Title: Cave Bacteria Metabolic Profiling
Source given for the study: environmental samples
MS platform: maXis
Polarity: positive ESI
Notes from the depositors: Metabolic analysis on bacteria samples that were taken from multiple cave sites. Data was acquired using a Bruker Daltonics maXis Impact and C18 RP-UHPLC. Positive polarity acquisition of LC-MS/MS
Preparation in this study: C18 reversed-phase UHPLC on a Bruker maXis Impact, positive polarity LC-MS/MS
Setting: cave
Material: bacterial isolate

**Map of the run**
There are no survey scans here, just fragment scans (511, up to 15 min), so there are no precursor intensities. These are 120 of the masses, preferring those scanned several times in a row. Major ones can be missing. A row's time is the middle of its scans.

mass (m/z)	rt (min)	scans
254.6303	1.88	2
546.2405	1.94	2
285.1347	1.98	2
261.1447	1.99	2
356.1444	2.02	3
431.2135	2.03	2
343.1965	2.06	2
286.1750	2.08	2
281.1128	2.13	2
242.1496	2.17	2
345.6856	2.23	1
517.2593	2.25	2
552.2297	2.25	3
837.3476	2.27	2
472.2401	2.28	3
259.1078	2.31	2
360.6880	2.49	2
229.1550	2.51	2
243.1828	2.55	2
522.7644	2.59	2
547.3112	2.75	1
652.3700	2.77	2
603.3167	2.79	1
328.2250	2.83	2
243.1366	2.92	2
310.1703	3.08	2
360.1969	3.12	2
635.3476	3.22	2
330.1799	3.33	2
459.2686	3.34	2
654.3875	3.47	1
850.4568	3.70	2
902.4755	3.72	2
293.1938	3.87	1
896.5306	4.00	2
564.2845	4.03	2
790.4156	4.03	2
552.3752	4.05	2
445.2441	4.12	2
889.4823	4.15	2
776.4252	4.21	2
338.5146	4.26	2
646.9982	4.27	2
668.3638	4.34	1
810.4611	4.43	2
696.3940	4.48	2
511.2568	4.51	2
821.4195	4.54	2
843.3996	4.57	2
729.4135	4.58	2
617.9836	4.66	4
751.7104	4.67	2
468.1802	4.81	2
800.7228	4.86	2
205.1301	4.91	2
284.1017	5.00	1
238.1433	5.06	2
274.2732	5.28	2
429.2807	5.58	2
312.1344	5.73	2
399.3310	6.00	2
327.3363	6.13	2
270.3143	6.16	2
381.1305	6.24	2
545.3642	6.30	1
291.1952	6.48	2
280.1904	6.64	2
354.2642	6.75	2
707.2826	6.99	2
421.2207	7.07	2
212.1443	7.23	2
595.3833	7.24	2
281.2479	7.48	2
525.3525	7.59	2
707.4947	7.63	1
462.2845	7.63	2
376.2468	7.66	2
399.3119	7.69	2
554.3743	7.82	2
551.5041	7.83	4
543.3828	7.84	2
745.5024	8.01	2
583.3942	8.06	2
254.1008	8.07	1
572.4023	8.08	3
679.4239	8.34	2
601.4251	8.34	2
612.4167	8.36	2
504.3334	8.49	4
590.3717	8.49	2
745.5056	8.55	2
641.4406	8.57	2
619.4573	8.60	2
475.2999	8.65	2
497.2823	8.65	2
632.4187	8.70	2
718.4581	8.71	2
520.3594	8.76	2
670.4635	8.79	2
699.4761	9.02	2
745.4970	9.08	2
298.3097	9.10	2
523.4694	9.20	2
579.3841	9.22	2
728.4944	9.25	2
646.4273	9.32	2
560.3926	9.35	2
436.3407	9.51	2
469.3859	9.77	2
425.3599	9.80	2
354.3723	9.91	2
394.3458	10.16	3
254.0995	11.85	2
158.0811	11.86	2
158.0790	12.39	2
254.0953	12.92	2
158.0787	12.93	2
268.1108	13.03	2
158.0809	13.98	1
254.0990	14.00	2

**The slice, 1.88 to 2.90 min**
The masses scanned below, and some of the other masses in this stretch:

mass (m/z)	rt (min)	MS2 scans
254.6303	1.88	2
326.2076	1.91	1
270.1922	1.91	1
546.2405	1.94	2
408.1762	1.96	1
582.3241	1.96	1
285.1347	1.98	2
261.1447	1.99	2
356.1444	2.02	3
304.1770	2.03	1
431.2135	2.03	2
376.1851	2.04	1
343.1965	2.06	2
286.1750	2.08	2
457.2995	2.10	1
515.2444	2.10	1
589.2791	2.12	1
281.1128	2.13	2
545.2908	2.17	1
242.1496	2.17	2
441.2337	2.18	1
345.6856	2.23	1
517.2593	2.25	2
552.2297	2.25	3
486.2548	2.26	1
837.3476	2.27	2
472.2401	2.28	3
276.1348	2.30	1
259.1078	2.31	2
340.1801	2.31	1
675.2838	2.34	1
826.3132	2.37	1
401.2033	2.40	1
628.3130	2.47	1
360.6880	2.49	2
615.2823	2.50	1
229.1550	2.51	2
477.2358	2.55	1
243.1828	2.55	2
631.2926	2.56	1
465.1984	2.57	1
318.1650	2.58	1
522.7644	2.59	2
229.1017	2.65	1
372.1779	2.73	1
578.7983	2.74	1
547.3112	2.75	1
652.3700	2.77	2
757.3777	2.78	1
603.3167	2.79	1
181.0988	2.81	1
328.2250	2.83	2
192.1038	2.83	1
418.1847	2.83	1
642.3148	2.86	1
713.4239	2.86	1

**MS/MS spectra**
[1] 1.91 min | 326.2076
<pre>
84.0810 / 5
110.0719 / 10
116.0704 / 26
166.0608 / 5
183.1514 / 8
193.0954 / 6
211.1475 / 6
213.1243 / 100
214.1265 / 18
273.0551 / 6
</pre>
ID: C16H28N3O4+; most likely C16H27N3O4 as [M+H]+. No structure assigned. (p = 0.88).
Possible structures for C16H27N3O4 [M+H]+ (probability): Ile-Pro-Pro, CCC(C)C(N)C(=O)N1CCCC1C(=O)N1CCCC1C(=O)O (32%); Leu-Pro-Pro, CC(C)CC(N)C(=O)N1CCCC1C(=O)N1CCCC1C(=O)O (31%); none of these (37%)

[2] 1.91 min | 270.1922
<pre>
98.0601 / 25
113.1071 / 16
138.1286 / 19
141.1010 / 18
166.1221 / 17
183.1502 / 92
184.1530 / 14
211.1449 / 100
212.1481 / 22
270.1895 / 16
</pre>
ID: Tentatively cyclo(L-Leu-Arg), CC(C)CC1NC(=O)C(CCCNC(=N)N)NC1=O or a related isomer (C12H23N5O2, [M+H]+). (p = 0.52).
Possible structures for C12H23N5O2 [M+H]+ (probability): cyclo(L-Leu-Arg), CC(C)CC1NC(=O)C(CCCNC(=N)N)NC1=O (44%); CCC(C)C1NC(=O)C(CCCNC(=N)N)NC1=O (in silico) (7%); none of these (49%)

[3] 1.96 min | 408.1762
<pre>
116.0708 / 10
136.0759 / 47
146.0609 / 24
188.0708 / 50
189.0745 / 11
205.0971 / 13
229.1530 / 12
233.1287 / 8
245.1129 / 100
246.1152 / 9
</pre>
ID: Tentatively Tyr-Pro-Glu, NC(Cc1ccc(O)cc1)C(=O)N1CCCC1C(=O)NC(CCC(=O)O)C(=O)O or a related isomer (C19H25N3O7, [M+H]+). (p = 0.51).
Possible structures for C19H25N3O7 [M+H]+ (probability): Tyr-Pro-Glu, NC(Cc1ccc(O)cc1)C(=O)N1CCCC1C(=O)NC(CCC(=O)O)C(=O)O (41%); none of these (59%)

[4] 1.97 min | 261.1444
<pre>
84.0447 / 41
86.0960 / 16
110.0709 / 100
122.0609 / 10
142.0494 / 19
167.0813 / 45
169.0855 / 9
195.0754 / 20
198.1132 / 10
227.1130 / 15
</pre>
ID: [M+H]+ of C11H20N2O5; probably CC(C)CC(NC(CCC(N)=O)C(=O)O)C(=O)O or a near isomer. (p = 0.80).
Possible structures for C11H20N2O5 [M+H]+ (probability): CC(C)CC(NC(CCC(N)=O)C(=O)O)C(=O)O (26%); gamma-Glutamylleucine, CC(C)CC(NC(=O)CCC(N)C(=O)O)C(=O)O (4%); none of these (70%)

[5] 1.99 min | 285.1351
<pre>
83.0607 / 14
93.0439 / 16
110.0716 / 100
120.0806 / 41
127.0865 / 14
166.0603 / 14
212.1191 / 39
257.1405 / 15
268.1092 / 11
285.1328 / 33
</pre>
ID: Ion formula C15H17N4O2+; adduct and structure open. (p = 1.00).
Possible structures (probability): CYCLO(-HIS-PHE), O=C1NC(Cc2cnc[nH]2)C(=O)NC1Cc1ccccc1 as [M+H]+ (49%); Phe-his, NC(Cc1ccccc1)C(=O)NC(Cc1cnc[nH]1)C(=O)O as [M+H-H2O]+ (14%); none of these (37%)

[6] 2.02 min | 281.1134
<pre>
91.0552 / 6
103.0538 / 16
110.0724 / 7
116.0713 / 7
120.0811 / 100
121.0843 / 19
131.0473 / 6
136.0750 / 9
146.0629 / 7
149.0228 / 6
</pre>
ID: C13H17N2O5+; most likely C13H16N2O5 as [M+H]+. No structure assigned. (p = 0.92).
Possible structures for C13H16N2O5 [M+H]+ (probability): H-phe-asp-oh, NC(Cc1ccccc1)C(=O)NC(CC(=O)O)C(=O)O (23%); Asp-Phe, NC(CC(=O)O)C(=O)NC(Cc1ccccc1)C(=O)O (4%); CC(NC(=O)NC(Cc1ccccc1)C(=O)O)C(=O)O (in silico) (3%); none of these (70%)

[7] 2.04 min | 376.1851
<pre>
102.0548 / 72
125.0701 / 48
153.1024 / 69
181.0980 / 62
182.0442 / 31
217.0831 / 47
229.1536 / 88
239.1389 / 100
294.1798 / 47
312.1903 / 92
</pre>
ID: Best ion formula, uncertain: C16H30N3O5S+. (p = 0.66)

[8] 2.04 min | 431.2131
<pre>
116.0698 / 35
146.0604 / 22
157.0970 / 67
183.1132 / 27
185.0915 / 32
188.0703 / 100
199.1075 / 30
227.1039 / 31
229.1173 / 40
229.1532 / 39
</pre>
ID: C18H31N4O8+; most likely C18H30N4O8 as [M+H]+. No structure assigned. A better scan would help confirm this. (p = 0.75).
Possible structures for C18H30N4O8 [M+H]+ (probability): CC(C)C(NC(=O)C(CCC(=O)O)NC(=O)C1CCCN1C(=O)C(N)CO)C(=O)O (in silico) (16%); none of these (84%)

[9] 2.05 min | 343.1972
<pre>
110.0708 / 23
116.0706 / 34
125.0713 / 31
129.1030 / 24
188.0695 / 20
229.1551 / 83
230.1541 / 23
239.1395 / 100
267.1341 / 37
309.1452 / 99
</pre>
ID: C15H27N4O5+; most likely C15H26N4O5 as [M+H]+. No structure assigned. (p = 0.90)

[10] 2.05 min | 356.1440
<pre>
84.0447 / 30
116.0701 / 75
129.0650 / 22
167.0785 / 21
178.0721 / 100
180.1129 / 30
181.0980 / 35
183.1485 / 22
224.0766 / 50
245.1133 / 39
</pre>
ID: Precursor loses C6H8O6 to 180.1129. Small ions: 116.0701 C5H10NO2+.

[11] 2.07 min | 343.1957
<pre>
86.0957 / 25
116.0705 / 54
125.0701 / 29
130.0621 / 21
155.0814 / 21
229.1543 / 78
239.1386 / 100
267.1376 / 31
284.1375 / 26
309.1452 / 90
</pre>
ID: C15H27N4O5+; most likely C15H26N4O5 as [M+H]+. No structure assigned. (p = 0.74)

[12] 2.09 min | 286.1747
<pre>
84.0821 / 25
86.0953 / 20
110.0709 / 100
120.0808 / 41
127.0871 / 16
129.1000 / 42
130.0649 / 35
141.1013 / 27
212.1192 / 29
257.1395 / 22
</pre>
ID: C13H24N3O4+; most likely C13H23N3O4 as [M+H]+. No structure assigned. A better scan would help confirm this. (p = 0.75).
Possible structures for C13H23N3O4 [M+H]+ (probability): CC(C)CC(N)C(=O)NCC(=O)N1CCCC1C(=O)O (11%); Gly-Leu-Pro, CC(C)CC(NC(=O)CN)C(=O)N1CCCC1C(=O)O (8%); Ile-Gly-Pro, CCC(C)C(N)C(=O)NCC(=O)N1CCCC1C(=O)O (7%); Gly-Ile-Pro, CCC(C)C(NC(=O)CN)C(=O)N1CCCC1C(=O)O (7%); Ala-Val-Pro, CC(N)C(=O)NC(C(=O)N1CCCC1C(=O)O)C(C)C (3%); none of these (64%)

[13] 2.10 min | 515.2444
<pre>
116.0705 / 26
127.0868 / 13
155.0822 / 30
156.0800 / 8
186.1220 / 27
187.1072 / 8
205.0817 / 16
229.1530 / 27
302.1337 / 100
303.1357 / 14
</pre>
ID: C21H35N6O9+; most likely C21H34N6O9 as [M+H]+. No structure assigned. A better scan would help confirm this. (p = 0.86).
Possible structures for C21H34N6O9 [M+H]+ (probability): CC(C)C(NC(=O)C(N)CC(N)=O)C(=O)N1CCCC1C(=O)NCC(=O)NC(CCC(=O)O)C(=O)O (in silico) (17%); none of these (83%)

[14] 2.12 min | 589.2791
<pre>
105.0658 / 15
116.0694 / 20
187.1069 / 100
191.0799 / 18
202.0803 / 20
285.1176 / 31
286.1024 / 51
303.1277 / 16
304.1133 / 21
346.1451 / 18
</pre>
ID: Best ion formula, uncertain: C24H41N6O11+. A better scan would help confirm this. (p = 0.60)

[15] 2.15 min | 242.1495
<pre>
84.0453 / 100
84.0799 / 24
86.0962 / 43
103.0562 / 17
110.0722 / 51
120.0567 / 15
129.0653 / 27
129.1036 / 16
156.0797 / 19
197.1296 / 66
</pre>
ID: C11H20N3O3+; most likely C11H19N3O3 as [M+H]+. No structure assigned. A better scan would help confirm this. (p = 0.91).
Possible structures for C11H19N3O3 [M+H]+ (probability): CC(C)CC1NC(=O)C(CCC(N)=O)NC1=O (46%); 3-(5-butan-2-yl-3,6-dioxopiperazin-2-yl)propanamide, CCC(C)C1NC(=O)C(CCC(N)=O)NC1=O (in silico) (4%); none of these (50%)

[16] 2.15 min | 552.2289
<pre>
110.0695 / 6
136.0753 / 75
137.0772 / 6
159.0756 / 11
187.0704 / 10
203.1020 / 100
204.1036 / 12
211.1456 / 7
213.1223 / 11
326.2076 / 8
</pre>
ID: Tentatively CC(NC(=O)C(N)CC(=O)O)C(=O)NC(Cc1ccc(O)cc1)C(=O)N1CCCC1C(=O)NC(CO)C(=O)O or a related isomer (C24H33N5O10, [M+H]+). (p = 0.52) Class: Polypeptides.

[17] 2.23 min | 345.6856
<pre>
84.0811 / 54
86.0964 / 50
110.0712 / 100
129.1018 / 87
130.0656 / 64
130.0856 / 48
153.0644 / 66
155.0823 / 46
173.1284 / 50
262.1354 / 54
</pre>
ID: Small ions: 86.0964 C5H12N+, 84.0811 C5H10N+.

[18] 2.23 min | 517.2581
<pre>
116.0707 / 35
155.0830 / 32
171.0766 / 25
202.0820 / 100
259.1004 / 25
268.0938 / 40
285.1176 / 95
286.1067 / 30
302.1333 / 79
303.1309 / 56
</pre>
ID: C21H37N6O9+; most likely C21H36N6O9 as [M+H]+. No structure assigned. (p = 0.81).
Possible structures for C21H36N6O9 [M+H]+ (probability): CC(C)C(NC(=O)C(NC(=O)C(CO)NC(=O)C(N)CC(N)=O)C(C)O)C(=O)N1CCCC1C(=O)O (in silico) (7%); CC(C)C(N)C(=O)NCC(=O)NC(CO)C(=O)NCC(=O)NC(C(=O)N1CCCC1C(=O)O)C(C)O (3%); none of these (90%)

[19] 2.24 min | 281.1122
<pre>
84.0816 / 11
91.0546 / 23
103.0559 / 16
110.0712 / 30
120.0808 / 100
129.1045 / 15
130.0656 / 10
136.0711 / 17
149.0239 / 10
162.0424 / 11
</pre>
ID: Tentatively Asp-Phe, NC(CC(=O)O)C(=O)NC(Cc1ccccc1)C(=O)O or a related isomer (C13H16N2O5, [M+H]+). (p = 0.58)

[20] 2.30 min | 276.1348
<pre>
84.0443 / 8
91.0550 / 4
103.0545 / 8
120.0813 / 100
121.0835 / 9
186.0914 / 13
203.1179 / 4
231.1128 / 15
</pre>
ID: Tentatively Cyclo(S-Phe-S-Gln), NC(=O)CCC1NC(=O)C(Cc2ccccc2)NC1=O or a related isomer (C14H17N3O3, [M+H]+). (p = 0.66)

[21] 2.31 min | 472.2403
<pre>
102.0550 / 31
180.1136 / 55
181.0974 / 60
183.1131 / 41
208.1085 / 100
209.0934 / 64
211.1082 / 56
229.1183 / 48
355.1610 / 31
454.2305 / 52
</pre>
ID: C20H34N5O8+; most likely C20H33N5O8 as [M+H]+. No structure assigned. (p = 0.97).
Possible structures for C20H33N5O8 [M+H]+ (probability): CC(C)C(NC(=O)C(CCC(=O)O)NC(=O)C1CCCN1C(=O)C(N)CCC(N)=O)C(=O)O (in silico) (13%); none of these (87%)

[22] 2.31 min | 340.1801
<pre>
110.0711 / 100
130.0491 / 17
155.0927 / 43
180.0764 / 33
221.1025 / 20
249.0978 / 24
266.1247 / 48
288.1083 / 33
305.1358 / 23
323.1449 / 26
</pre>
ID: Likely metal adduct ion. (p = 0.62)

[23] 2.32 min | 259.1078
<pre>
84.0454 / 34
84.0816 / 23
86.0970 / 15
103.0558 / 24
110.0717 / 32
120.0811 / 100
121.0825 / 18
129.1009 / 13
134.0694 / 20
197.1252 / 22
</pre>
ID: Elutes with scan 20, and together they fit one molecule, C14H17N3O3, as [M+H]+ there and [M+H-NH3]+ here. So this ion is probably C14H15N2O3+.

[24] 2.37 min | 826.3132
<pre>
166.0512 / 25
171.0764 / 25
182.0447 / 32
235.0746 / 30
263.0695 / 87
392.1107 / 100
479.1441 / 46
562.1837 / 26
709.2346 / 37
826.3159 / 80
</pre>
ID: C31H52N7O17S+; most likely C31H51N7O17S as [M+H]+. No structure assigned. (p = 0.74).
Possible structures for C31H51N7O17S [M+H]+ (probability): CC(C)C(NC(=O)C(CCC(=O)O)NC(=O)C(NC(=O)C(CO)NC(=O)C(CCC(=O)O)NC(=O)C(CCS(C)=O)NC(=O)C(N)CC(=O)O)C(C)O)C(=O)O (in silico) (10%); none of these (90%)

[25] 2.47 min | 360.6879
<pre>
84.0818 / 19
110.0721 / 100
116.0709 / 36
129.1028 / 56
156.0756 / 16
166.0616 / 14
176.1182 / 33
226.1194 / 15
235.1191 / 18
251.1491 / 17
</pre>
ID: Small ions: 116.0709 C5H10NO2+, 84.0818 C5H10N+.

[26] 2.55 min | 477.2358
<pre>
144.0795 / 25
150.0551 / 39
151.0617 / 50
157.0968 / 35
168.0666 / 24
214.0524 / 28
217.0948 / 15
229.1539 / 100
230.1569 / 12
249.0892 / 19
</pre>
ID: C20H37N4O7S+; most likely C20H36N4O7S as [M+H]+. No structure assigned. (p = 0.86).
Possible structures for C20H36N4O7S [M+H]+ (probability): CCC(C)C(NC(=O)C1CCCN1C(=O)C(CCS(C)=O)NC(=O)C(N)C(C)O)C(=O)O (in silico) (8%); CC(C)CC(NC(=O)C1CCCN1C(=O)C(CCS(C)=O)NC(=O)C(N)C(C)O)C(=O)O (in silico) (3%); none of these (89%)

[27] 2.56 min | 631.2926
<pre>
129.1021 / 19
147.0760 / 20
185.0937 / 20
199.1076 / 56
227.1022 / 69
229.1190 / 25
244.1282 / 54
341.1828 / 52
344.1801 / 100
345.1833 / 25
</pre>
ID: C26H43N6O12+; most likely C26H42N6O12 as [M+H]+. No structure assigned. (p = 0.77)

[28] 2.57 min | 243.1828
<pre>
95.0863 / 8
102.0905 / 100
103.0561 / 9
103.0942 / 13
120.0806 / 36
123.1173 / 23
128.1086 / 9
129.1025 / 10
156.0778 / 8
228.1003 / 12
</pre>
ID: Small ions: 95.0863 C7H11+.

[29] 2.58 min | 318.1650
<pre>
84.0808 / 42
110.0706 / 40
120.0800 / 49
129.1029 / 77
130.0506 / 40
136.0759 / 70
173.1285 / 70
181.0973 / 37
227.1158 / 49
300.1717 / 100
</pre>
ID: C13H24N3O6+; most likely C13H23N3O6 as [M+H]+. No structure assigned. (p = 0.80)

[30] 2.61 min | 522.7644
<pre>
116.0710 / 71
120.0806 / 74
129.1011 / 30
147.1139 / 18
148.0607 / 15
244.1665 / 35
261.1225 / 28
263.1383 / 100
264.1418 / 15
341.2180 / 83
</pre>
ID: Small ions: 116.0710 C5H10NO2+.

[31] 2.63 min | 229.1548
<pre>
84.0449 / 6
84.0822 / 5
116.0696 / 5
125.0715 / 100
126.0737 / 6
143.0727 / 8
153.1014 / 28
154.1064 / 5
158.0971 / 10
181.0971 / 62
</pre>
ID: Best ion formula, uncertain: C11H21N2O3+. (p = 0.78)

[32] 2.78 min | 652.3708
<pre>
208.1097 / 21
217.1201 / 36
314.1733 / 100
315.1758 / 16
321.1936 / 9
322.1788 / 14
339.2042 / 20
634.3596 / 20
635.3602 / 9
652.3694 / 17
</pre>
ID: C30H50N7O9+; most likely C30H49N7O9 as [M+H]+. No structure assigned. (p = 0.96).
Possible structures for C30H49N7O9 [M+H]+ (probability): CC(C)CC(NC(=O)C1CCCN1C(=O)C(N)CCC(N)=O)C(=O)N1CCCC1C(=O)N1CCCC1C(=O)NC(C(=O)O)C(C)O (in silico) (16%); none of these (84%)

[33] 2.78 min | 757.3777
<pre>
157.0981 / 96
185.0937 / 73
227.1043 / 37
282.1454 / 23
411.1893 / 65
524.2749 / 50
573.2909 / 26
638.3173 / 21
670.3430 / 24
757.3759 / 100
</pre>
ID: C32H53N8O13+; most likely C32H52N8O13 as [M+H]+. No structure assigned. (p = 0.83)

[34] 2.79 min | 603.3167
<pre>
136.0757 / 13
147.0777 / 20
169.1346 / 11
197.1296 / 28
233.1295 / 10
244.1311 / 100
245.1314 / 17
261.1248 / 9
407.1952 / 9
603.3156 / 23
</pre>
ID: [M+H]+ of C29H42N6O8; probably CC(C)C(N)C(=O)N1CCCC1C(=O)NC(Cc1ccc(O)cc1)C(=O)N1CCCC1C(=O)NC(CCC(N)=O)C(=O)O or a near isomer. (p = 0.78) Class: Polypeptides.

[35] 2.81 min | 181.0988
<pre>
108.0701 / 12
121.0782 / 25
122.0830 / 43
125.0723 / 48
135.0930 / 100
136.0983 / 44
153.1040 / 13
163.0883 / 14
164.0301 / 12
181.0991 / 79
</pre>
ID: Best ion formula, uncertain: C9H13N2O2+. (p = 0.67)

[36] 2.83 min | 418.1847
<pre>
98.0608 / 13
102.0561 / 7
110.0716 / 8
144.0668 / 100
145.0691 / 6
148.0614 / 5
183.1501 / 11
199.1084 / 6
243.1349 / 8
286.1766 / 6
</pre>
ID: C17H28N3O9+; most likely C17H27N3O9 as [M+H]+. No structure assigned. A better scan would help confirm this. (p = 0.74)

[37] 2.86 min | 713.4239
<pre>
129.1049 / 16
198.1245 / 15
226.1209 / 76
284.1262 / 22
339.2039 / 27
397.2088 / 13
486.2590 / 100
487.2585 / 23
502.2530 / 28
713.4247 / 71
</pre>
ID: Best ion formula, uncertain: C32H57N8O10+. (p = 0.66)

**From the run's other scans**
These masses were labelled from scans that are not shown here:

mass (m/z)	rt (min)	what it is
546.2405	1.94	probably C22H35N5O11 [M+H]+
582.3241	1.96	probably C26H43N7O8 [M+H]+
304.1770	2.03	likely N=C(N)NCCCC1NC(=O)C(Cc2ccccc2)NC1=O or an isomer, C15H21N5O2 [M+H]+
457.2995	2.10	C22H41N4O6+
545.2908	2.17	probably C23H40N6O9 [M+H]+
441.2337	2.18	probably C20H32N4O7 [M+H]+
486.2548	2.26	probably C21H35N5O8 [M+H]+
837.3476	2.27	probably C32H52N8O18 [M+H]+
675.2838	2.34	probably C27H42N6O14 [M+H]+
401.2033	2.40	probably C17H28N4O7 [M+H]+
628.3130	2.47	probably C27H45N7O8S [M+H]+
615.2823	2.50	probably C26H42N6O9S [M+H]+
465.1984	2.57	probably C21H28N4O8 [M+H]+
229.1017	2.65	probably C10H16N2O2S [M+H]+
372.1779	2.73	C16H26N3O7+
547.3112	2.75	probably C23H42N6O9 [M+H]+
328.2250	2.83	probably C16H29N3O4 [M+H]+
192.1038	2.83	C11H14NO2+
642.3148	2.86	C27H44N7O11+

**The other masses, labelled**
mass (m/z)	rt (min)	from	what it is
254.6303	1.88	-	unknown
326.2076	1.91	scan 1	probably C16H27N3O4 [M+H]+
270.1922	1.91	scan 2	tentatively cyclo(L-Leu-Arg) or an isomer, C12H23N5O2 [M+H]+
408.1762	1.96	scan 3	tentatively Tyr-Pro-Glu or an isomer, C19H25N3O7 [M+H]+
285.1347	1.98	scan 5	C15H17N4O2+
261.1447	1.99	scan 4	likely CC(C)CC(NC(CCC(N)=O)C(=O)O)C(=O)O or an isomer, C11H20N2O5 [M+H]+
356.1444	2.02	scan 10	unknown
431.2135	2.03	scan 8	probably C18H30N4O8 [M+H]+
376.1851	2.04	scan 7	tentatively C16H30N3O5S+
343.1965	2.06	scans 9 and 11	probably C15H26N4O5 [M+H]+
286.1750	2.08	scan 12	probably C13H23N3O4 [M+H]+
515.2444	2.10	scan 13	probably C21H34N6O9 [M+H]+
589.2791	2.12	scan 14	tentatively C24H41N6O11+
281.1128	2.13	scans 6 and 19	tentatively Asp-Phe or an isomer, C13H16N2O5 [M+H]+
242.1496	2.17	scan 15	probably C11H19N3O3 [M+H]+
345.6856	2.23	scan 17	unknown
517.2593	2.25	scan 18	probably C21H36N6O9 [M+H]+
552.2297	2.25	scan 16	tentatively CC(NC(=O)C(N)CC(=O)O)C(=O)NC(Cc1ccc(O)cc1)C(=O)N1CCCC1C(=O)NC(CO)C(=O)O or an isomer, C24H33N5O10 [M+H]+
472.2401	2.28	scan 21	probably C20H33N5O8 [M+H]+
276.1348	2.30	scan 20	tentatively Cyclo(S-Phe-S-Gln) or an isomer, C14H17N3O3 [M+H]+
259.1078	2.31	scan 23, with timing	probably [M+H-NH3]+ of the molecule that gives 276.1348 (tentatively Cyclo(S-Phe-S-Gln) or an isomer)
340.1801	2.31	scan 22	probably a metal adduct ion
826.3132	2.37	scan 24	probably C31H51N7O17S [M+H]+
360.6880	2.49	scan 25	unknown
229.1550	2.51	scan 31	tentatively C11H21N2O3+
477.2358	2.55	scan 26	probably C20H36N4O7S [M+H]+
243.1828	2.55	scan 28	unknown
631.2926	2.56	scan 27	probably C26H42N6O12 [M+H]+
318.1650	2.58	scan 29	probably C13H23N3O6 [M+H]+
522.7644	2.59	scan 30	unknown
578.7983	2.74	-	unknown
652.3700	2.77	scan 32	probably C30H49N7O9 [M+H]+
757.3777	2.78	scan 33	probably C32H52N8O13 [M+H]+
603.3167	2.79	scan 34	likely CC(C)C(N)C(=O)N1CCCC1C(=O)NC(Cc1ccc(O)cc1)C(=O)N1CCCC1C(=O)NC(CCC(N)=O)C(=O)O or an isomer, C29H42N6O8 [M+H]+
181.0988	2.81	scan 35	tentatively C9H13N2O2+
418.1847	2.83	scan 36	probably C17H27N3O9 [M+H]+
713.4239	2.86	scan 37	tentatively C32H57N8O10+

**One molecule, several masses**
- At 2.30 min, 2 masses probably come from one molecule, tentatively Cyclo(S-Phe-S-Gln) or an isomer (C14H17N3O3): 276.1348 [M+H]+ and 259.1078 [M+H-NH3]+.